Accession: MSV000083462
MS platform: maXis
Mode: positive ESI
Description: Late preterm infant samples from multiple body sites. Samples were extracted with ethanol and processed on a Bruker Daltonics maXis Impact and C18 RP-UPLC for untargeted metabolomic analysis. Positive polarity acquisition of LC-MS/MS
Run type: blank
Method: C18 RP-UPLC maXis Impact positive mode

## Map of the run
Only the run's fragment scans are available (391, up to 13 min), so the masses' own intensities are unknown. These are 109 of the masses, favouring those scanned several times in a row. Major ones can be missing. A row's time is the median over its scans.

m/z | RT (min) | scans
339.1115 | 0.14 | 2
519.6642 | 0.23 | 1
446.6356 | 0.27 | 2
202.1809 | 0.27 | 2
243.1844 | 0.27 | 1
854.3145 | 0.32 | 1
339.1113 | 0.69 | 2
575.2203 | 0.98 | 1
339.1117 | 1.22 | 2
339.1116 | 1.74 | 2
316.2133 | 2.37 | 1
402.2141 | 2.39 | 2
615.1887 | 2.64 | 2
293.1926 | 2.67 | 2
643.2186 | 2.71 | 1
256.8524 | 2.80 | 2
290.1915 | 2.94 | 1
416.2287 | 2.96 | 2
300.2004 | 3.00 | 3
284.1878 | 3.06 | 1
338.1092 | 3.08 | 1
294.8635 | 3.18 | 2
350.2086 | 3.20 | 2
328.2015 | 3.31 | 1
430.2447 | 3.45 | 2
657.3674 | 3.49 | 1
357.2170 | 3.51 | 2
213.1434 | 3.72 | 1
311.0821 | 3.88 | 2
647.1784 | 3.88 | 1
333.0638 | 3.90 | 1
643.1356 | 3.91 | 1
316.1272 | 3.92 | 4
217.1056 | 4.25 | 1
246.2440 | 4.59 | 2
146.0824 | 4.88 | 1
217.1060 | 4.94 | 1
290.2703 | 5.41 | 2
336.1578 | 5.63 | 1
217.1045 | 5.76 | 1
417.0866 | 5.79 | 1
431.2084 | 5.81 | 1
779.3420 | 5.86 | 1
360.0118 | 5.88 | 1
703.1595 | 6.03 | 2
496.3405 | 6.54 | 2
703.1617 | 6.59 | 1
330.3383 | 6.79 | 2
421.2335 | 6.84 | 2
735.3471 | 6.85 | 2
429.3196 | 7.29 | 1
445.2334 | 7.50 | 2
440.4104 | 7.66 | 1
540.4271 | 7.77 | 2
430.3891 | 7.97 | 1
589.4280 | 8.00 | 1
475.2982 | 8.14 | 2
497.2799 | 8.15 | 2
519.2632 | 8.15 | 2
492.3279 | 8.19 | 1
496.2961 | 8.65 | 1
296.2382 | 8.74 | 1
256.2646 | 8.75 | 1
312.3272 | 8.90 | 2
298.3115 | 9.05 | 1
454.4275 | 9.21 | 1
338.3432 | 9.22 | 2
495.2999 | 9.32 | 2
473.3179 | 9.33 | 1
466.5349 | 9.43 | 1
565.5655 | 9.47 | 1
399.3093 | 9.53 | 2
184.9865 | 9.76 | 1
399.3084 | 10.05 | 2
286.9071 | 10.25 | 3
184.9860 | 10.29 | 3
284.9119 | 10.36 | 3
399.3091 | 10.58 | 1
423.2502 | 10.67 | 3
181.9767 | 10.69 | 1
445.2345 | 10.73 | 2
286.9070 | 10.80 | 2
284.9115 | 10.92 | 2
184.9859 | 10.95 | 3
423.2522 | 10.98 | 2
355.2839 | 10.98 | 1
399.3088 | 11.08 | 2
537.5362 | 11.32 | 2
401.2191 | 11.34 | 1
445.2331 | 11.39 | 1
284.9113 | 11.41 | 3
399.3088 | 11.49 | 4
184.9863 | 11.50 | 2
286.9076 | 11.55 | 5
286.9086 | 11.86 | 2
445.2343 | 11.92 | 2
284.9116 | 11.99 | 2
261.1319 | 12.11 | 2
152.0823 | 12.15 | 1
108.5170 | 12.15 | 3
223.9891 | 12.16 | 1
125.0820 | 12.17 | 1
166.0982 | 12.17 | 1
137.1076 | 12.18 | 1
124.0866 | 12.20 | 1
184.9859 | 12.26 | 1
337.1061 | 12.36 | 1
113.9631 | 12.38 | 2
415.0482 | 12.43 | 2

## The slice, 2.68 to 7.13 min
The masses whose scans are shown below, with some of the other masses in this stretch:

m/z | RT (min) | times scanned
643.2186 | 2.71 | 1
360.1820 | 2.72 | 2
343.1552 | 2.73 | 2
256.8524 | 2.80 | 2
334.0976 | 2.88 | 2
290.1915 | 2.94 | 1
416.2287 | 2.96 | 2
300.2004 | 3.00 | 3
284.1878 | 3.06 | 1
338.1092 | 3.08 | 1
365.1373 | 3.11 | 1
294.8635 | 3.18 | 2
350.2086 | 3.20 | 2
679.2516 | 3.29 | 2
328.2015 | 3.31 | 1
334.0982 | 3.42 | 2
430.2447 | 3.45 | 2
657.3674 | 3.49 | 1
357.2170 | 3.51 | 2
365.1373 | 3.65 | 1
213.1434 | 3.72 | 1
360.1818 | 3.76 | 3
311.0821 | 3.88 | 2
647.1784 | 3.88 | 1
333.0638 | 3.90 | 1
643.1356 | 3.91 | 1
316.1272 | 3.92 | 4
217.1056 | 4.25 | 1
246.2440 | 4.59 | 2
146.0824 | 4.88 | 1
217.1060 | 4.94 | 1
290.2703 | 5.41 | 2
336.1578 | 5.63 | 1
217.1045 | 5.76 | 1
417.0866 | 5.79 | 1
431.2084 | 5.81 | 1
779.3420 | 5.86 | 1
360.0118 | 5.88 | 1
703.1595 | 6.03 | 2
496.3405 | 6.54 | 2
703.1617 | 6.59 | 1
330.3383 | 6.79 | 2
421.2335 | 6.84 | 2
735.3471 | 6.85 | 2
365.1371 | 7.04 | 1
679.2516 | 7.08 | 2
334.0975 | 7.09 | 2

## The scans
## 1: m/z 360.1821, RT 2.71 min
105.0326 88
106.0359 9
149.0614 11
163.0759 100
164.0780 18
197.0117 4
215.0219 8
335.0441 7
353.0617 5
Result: [M+NH4]+ of C20H22O5; best candidate, uncertain: Di(propylene glycol) dibenzoate, CC(COCC(C)OC(=O)c1ccccc1)OC(=O)c1ccccc1. (p = 0.62).
Possible structures for C20H22O5 [M+NH4]+ (probability): Di(propylene glycol) dibenzoate, CC(COCC(C)OC(=O)c1ccccc1)OC(=O)c1ccccc1 (0.62); 2-(2-benzoyloxypropoxy)propyl benzoate, CC(COC(=O)c1ccccc1)OCC(C)OC(=O)c1ccccc1 (0.14); 2-(1-benzoyloxypropan-2-yloxy)propyl benzoate, CC(COC(=O)c1ccccc1)OC(C)COC(=O)c1ccccc1 (0.06); 3-(3-benzoyloxypropoxy)propyl benzoate, O=C(OCCCOCCCOC(=O)c1ccccc1)c1ccccc1 (0.04); something else (0.14)
Fragment ions: 105.0326: C7H5O+; 149.0614: C9H9O2+; 163.0759: C10H11O2+

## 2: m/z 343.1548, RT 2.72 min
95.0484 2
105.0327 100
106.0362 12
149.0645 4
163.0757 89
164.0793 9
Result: [M+H]+ of C20H22O5; best candidate, uncertain: Di(propylene glycol) dibenzoate, CC(COCC(C)OC(=O)c1ccccc1)OC(=O)c1ccccc1. (p = 0.61). Class: Benzene and substituted derivatives.
Possible structures for C20H22O5 [M+H]+ (probability): Di(propylene glycol) dibenzoate, CC(COCC(C)OC(=O)c1ccccc1)OC(=O)c1ccccc1 (0.61); 2-(2-benzoyloxypropoxy)propyl benzoate, CC(COC(=O)c1ccccc1)OCC(C)OC(=O)c1ccccc1 (0.11); 3-(3-benzoyloxypropoxy)propyl benzoate, O=C(OCCCOCCCOC(=O)c1ccccc1)c1ccccc1 (0.10); 2-(1-benzoyloxypropan-2-yloxy)propyl benzoate, CC(COC(=O)c1ccccc1)OC(C)COC(=O)c1ccccc1 (0.09); something else (0.09)
Fragment ions: 105.0327: C7H5O+; 163.0757: C10H11O2+

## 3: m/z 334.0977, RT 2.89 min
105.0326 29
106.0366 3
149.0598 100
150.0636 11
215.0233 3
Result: Formula: undetermined. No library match.

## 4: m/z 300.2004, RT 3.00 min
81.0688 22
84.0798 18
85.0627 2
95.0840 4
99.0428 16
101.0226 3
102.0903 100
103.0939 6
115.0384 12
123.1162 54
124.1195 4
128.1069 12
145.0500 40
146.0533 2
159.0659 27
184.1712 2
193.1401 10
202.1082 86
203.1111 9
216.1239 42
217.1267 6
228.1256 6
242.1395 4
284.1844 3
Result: Probably not a sample metabolite as such: magnesium adduct ion, MgC12H31NO4Na+. (p = 0.56)

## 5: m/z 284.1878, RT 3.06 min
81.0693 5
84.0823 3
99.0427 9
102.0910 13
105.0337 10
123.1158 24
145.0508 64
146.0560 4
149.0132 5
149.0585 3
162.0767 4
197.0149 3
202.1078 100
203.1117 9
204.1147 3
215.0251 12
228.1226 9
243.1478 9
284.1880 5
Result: Formula: undetermined. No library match.

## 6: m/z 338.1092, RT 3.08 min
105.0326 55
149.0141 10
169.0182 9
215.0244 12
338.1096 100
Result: [M+Na]+ of C18H18O5; best candidate, uncertain: Diethylene glycol dibenzoate, O=C(OCCOCCOC(=O)c1ccccc1)c1ccccc1. What was isolated is the M+1 isotope of that ion. (p = 0.69)

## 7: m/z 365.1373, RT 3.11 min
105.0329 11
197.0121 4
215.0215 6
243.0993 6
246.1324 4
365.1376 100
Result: [M+Na]+ of C20H22O5; a weak lead is Di(propylene glycol) dibenzoate, CC(COCC(C)OC(=O)c1ccccc1)OC(=O)c1ccccc1 or something close to it. A better scan would help confirm this. (p = 0.59).
Possible structures for C20H22O5 [M+Na]+ (probability): Di(propylene glycol) dibenzoate, CC(COCC(C)OC(=O)c1ccccc1)OC(=O)c1ccccc1 (0.10); 3-(3-benzoyloxypropoxy)propyl benzoate, O=C(OCCCOCCCOC(=O)c1ccccc1)c1ccccc1 (0.05); 2-(2-benzoyloxypropoxy)propyl benzoate, CC(COC(=O)c1ccccc1)OCC(C)OC(=O)c1ccccc1 (0.04); [2-(benzoyloxymethyl)-2-(hydroxymethyl)butyl] benzoate, CCC(CO)(COC(=O)c1ccccc1)COC(=O)c1ccccc1 (0.03); something else (0.78)

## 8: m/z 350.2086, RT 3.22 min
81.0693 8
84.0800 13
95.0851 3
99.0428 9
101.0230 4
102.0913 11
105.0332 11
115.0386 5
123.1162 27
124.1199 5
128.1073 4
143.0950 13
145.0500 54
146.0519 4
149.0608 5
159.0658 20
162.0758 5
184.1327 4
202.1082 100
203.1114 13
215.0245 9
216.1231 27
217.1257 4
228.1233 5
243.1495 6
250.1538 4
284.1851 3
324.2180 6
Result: [M+H]+ of C18H27N3O4; a weak lead is Ile-Ala-Phe, CCC(C)C(N)C(=O)NC(C)C(=O)NC(Cc1ccccc1)C(=O)O or something close to it. (p = 0.63). Class: Polypeptides. A better scan would help confirm this.
Fragment ions: 81.0693: C6H9+; 84.0800: C5H10N+; 101.0230: C4H5O3+; 102.0913: C5H12NO+; 105.0332: C7H5O+; 115.0386: C5H7O3+; 123.1162: C9H15+; 128.1073: C7H14NO+; 145.0500: C6H9O4+; 149.0608: C9H9O2+; 159.0658: C7H11O4+; 162.0758: C6H12NO4+; 202.1082: C9H16NO4+; 216.1231: C10H18NO4+; 228.1233: C11H18NO4+; 243.1495: C15H19N2O+; 250.1538: C13H20N3O2+

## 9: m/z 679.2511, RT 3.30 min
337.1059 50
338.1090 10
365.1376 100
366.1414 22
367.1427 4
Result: Best ion formula, uncertain: C38H40NaO10+. This ion alone may not settle the call. (p = 0.85)

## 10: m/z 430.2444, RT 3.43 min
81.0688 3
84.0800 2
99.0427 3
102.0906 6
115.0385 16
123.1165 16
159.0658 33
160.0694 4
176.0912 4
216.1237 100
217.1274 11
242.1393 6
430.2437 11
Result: [M+H]+ of C21H35NO8, probably COC(=O)CCC(=O)OCCN1C(C)(C)CC(OC(=O)CCC(=O)OC)CC1(C)C. (p = 0.78). Class: Carboxylic acids and derivatives.
Possible structures for C21H35NO8 [M+H]+ (probability): COC(=O)CCC(=O)OCCN1C(C)(C)CC(OC(=O)CCC(=O)OC)CC1(C)C (0.78); something else (0.22)
Fragment ions: 102.0906: C5H12NO+; 115.0385: C5H7O3+ (piece *C(=O)CCC(=O)OC); 123.1165: C9H15+; 159.0658: C7H11O4+ (piece *CCOC(=O)CCC(=O)OC); 216.1237: C10H18NO4+; 242.1393: C12H20NO4+; 430.2437: C21H36NO8+ (precursor)

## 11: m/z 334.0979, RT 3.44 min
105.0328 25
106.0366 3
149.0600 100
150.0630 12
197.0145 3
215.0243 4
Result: Formula: undetermined. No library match.

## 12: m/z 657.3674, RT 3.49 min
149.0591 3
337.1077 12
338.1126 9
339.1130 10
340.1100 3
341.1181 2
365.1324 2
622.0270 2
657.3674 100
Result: Best ion formula, uncertain: C28H58NaO15+. This ion alone may not settle the call.

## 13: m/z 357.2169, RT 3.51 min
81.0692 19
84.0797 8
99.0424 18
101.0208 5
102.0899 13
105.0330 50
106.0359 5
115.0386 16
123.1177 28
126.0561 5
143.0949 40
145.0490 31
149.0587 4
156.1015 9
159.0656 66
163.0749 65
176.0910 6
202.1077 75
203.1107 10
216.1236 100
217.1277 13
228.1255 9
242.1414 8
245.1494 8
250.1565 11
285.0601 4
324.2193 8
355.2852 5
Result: Low-mass fragments fit 123.1177 C9H15+, 84.0797 C5H10N+. Formula: undetermined. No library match.

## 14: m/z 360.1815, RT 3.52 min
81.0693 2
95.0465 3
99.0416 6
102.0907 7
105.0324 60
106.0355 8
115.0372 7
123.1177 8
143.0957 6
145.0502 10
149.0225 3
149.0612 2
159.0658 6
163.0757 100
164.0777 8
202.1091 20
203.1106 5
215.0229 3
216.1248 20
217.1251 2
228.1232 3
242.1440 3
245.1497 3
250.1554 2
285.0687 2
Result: Ion formula C20H26NO5+; adduct and structure open. A better scan would help confirm this. (p = 0.94).
Fragment ions: 102.0907: C5H12NO+; 105.0324: C7H5O+; 123.1177: C9H15+; 145.0502: C6H9O4+; 159.0658: C7H11O4+; 163.0757: C10H11O2+; 202.1091: C9H16NO4+; 216.1248: C10H18NO4+

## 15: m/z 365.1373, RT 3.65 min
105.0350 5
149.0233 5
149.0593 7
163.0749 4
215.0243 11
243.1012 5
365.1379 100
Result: Best ion formula, uncertain: C20H22NaO5+. A better scan would help confirm this. (p = 0.73).
Fragment ions: 105.0350: C7H5O+; 149.0233: C8H5O3+; 365.1379: C20H22NaO5+ (precursor)

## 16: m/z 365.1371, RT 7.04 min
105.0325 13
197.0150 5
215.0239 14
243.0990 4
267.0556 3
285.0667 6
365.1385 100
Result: Best ion formula, uncertain: C20H22NaO5+. A better scan would help confirm this.

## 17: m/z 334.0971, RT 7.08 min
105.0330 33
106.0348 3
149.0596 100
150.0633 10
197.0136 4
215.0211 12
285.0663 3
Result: Formula: undetermined. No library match.

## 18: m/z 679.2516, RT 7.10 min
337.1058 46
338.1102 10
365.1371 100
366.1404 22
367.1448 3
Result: Candidate ion formulas, none certain: C40H39O10+, score 0.13. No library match.

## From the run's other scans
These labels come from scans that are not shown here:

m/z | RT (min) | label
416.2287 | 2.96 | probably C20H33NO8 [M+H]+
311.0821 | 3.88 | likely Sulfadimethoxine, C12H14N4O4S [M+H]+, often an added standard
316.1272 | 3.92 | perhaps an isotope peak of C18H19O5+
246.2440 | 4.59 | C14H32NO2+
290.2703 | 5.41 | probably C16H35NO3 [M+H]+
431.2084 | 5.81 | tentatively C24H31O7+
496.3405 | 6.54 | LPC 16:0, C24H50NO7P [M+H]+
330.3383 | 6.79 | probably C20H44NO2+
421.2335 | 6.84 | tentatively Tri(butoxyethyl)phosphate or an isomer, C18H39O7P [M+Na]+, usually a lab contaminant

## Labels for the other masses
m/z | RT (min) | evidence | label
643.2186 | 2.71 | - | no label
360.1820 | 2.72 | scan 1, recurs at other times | tentatively Di(propylene glycol) dibenzoate, C20H22O5 [M+NH4]+, usually a lab contaminant (perhaps background, or a peak's tail)
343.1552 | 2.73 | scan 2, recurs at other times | tentatively Di(propylene glycol) dibenzoate, C20H22O5 [M+H]+, usually a lab contaminant (perhaps background, or a peak's tail)
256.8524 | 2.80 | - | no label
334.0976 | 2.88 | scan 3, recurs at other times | no label (perhaps background, or a peak's tail)
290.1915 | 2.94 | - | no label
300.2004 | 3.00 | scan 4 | probably a magnesium adduct ion
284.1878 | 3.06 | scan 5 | no label
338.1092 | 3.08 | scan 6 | perhaps an isotope peak of C18H18NaO5+
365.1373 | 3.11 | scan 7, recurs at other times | tentatively Di(propylene glycol) dibenzoate or an isomer, C20H22O5 [M+Na]+, usually a lab contaminant (perhaps background, or a peak's tail)
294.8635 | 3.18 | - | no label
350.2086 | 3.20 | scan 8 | tentatively Ile-Ala-Phe or an isomer, C18H27N3O4 [M+H]+
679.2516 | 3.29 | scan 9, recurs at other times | tentatively C38H40NaO10+ (perhaps background, or a peak's tail)
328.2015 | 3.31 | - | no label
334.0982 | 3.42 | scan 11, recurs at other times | no label (perhaps background, or a peak's tail)
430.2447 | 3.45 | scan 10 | likely COC(=O)CCC(=O)OCCN1C(C)(C)CC(OC(=O)CCC(=O)OC)CC1(C)C, C21H35NO8 [M+H]+, usually a lab contaminant
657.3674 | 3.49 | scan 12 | tentatively C28H58NaO15+
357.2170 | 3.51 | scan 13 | no label
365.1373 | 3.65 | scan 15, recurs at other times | tentatively C20H22NaO5+ (perhaps background, or a peak's tail)
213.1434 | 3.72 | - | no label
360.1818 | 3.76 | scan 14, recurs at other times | probably C20H26NO5+ (perhaps background, or a peak's tail)
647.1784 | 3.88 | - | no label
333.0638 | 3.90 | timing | probably [M+Na]+ of the molecule that gives 311.0821 (likely Sulfadimethoxine), often an added standard
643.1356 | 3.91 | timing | probably [2M+Na]+ of the molecule that gives 311.0821 (likely Sulfadimethoxine), often an added standard
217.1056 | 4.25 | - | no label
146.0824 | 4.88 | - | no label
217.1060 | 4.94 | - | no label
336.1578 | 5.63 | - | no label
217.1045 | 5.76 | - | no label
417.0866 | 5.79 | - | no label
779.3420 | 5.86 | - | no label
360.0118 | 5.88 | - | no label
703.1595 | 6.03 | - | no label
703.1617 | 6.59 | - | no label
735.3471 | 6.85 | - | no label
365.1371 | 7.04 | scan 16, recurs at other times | tentatively C20H22NaO5+ (perhaps background, or a peak's tail)
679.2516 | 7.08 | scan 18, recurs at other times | no label (perhaps background, or a peak's tail)
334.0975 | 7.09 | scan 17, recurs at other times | no label (perhaps background, or a peak's tail)

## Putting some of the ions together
- At 3.88 min, 3 masses probably come from one molecule, likely Sulfadimethoxine (C12H14N4O4S), often an added standard: 311.0821 [M+H]+, 333.0638 [M+Na]+ and 643.1356 [2M+Na]+.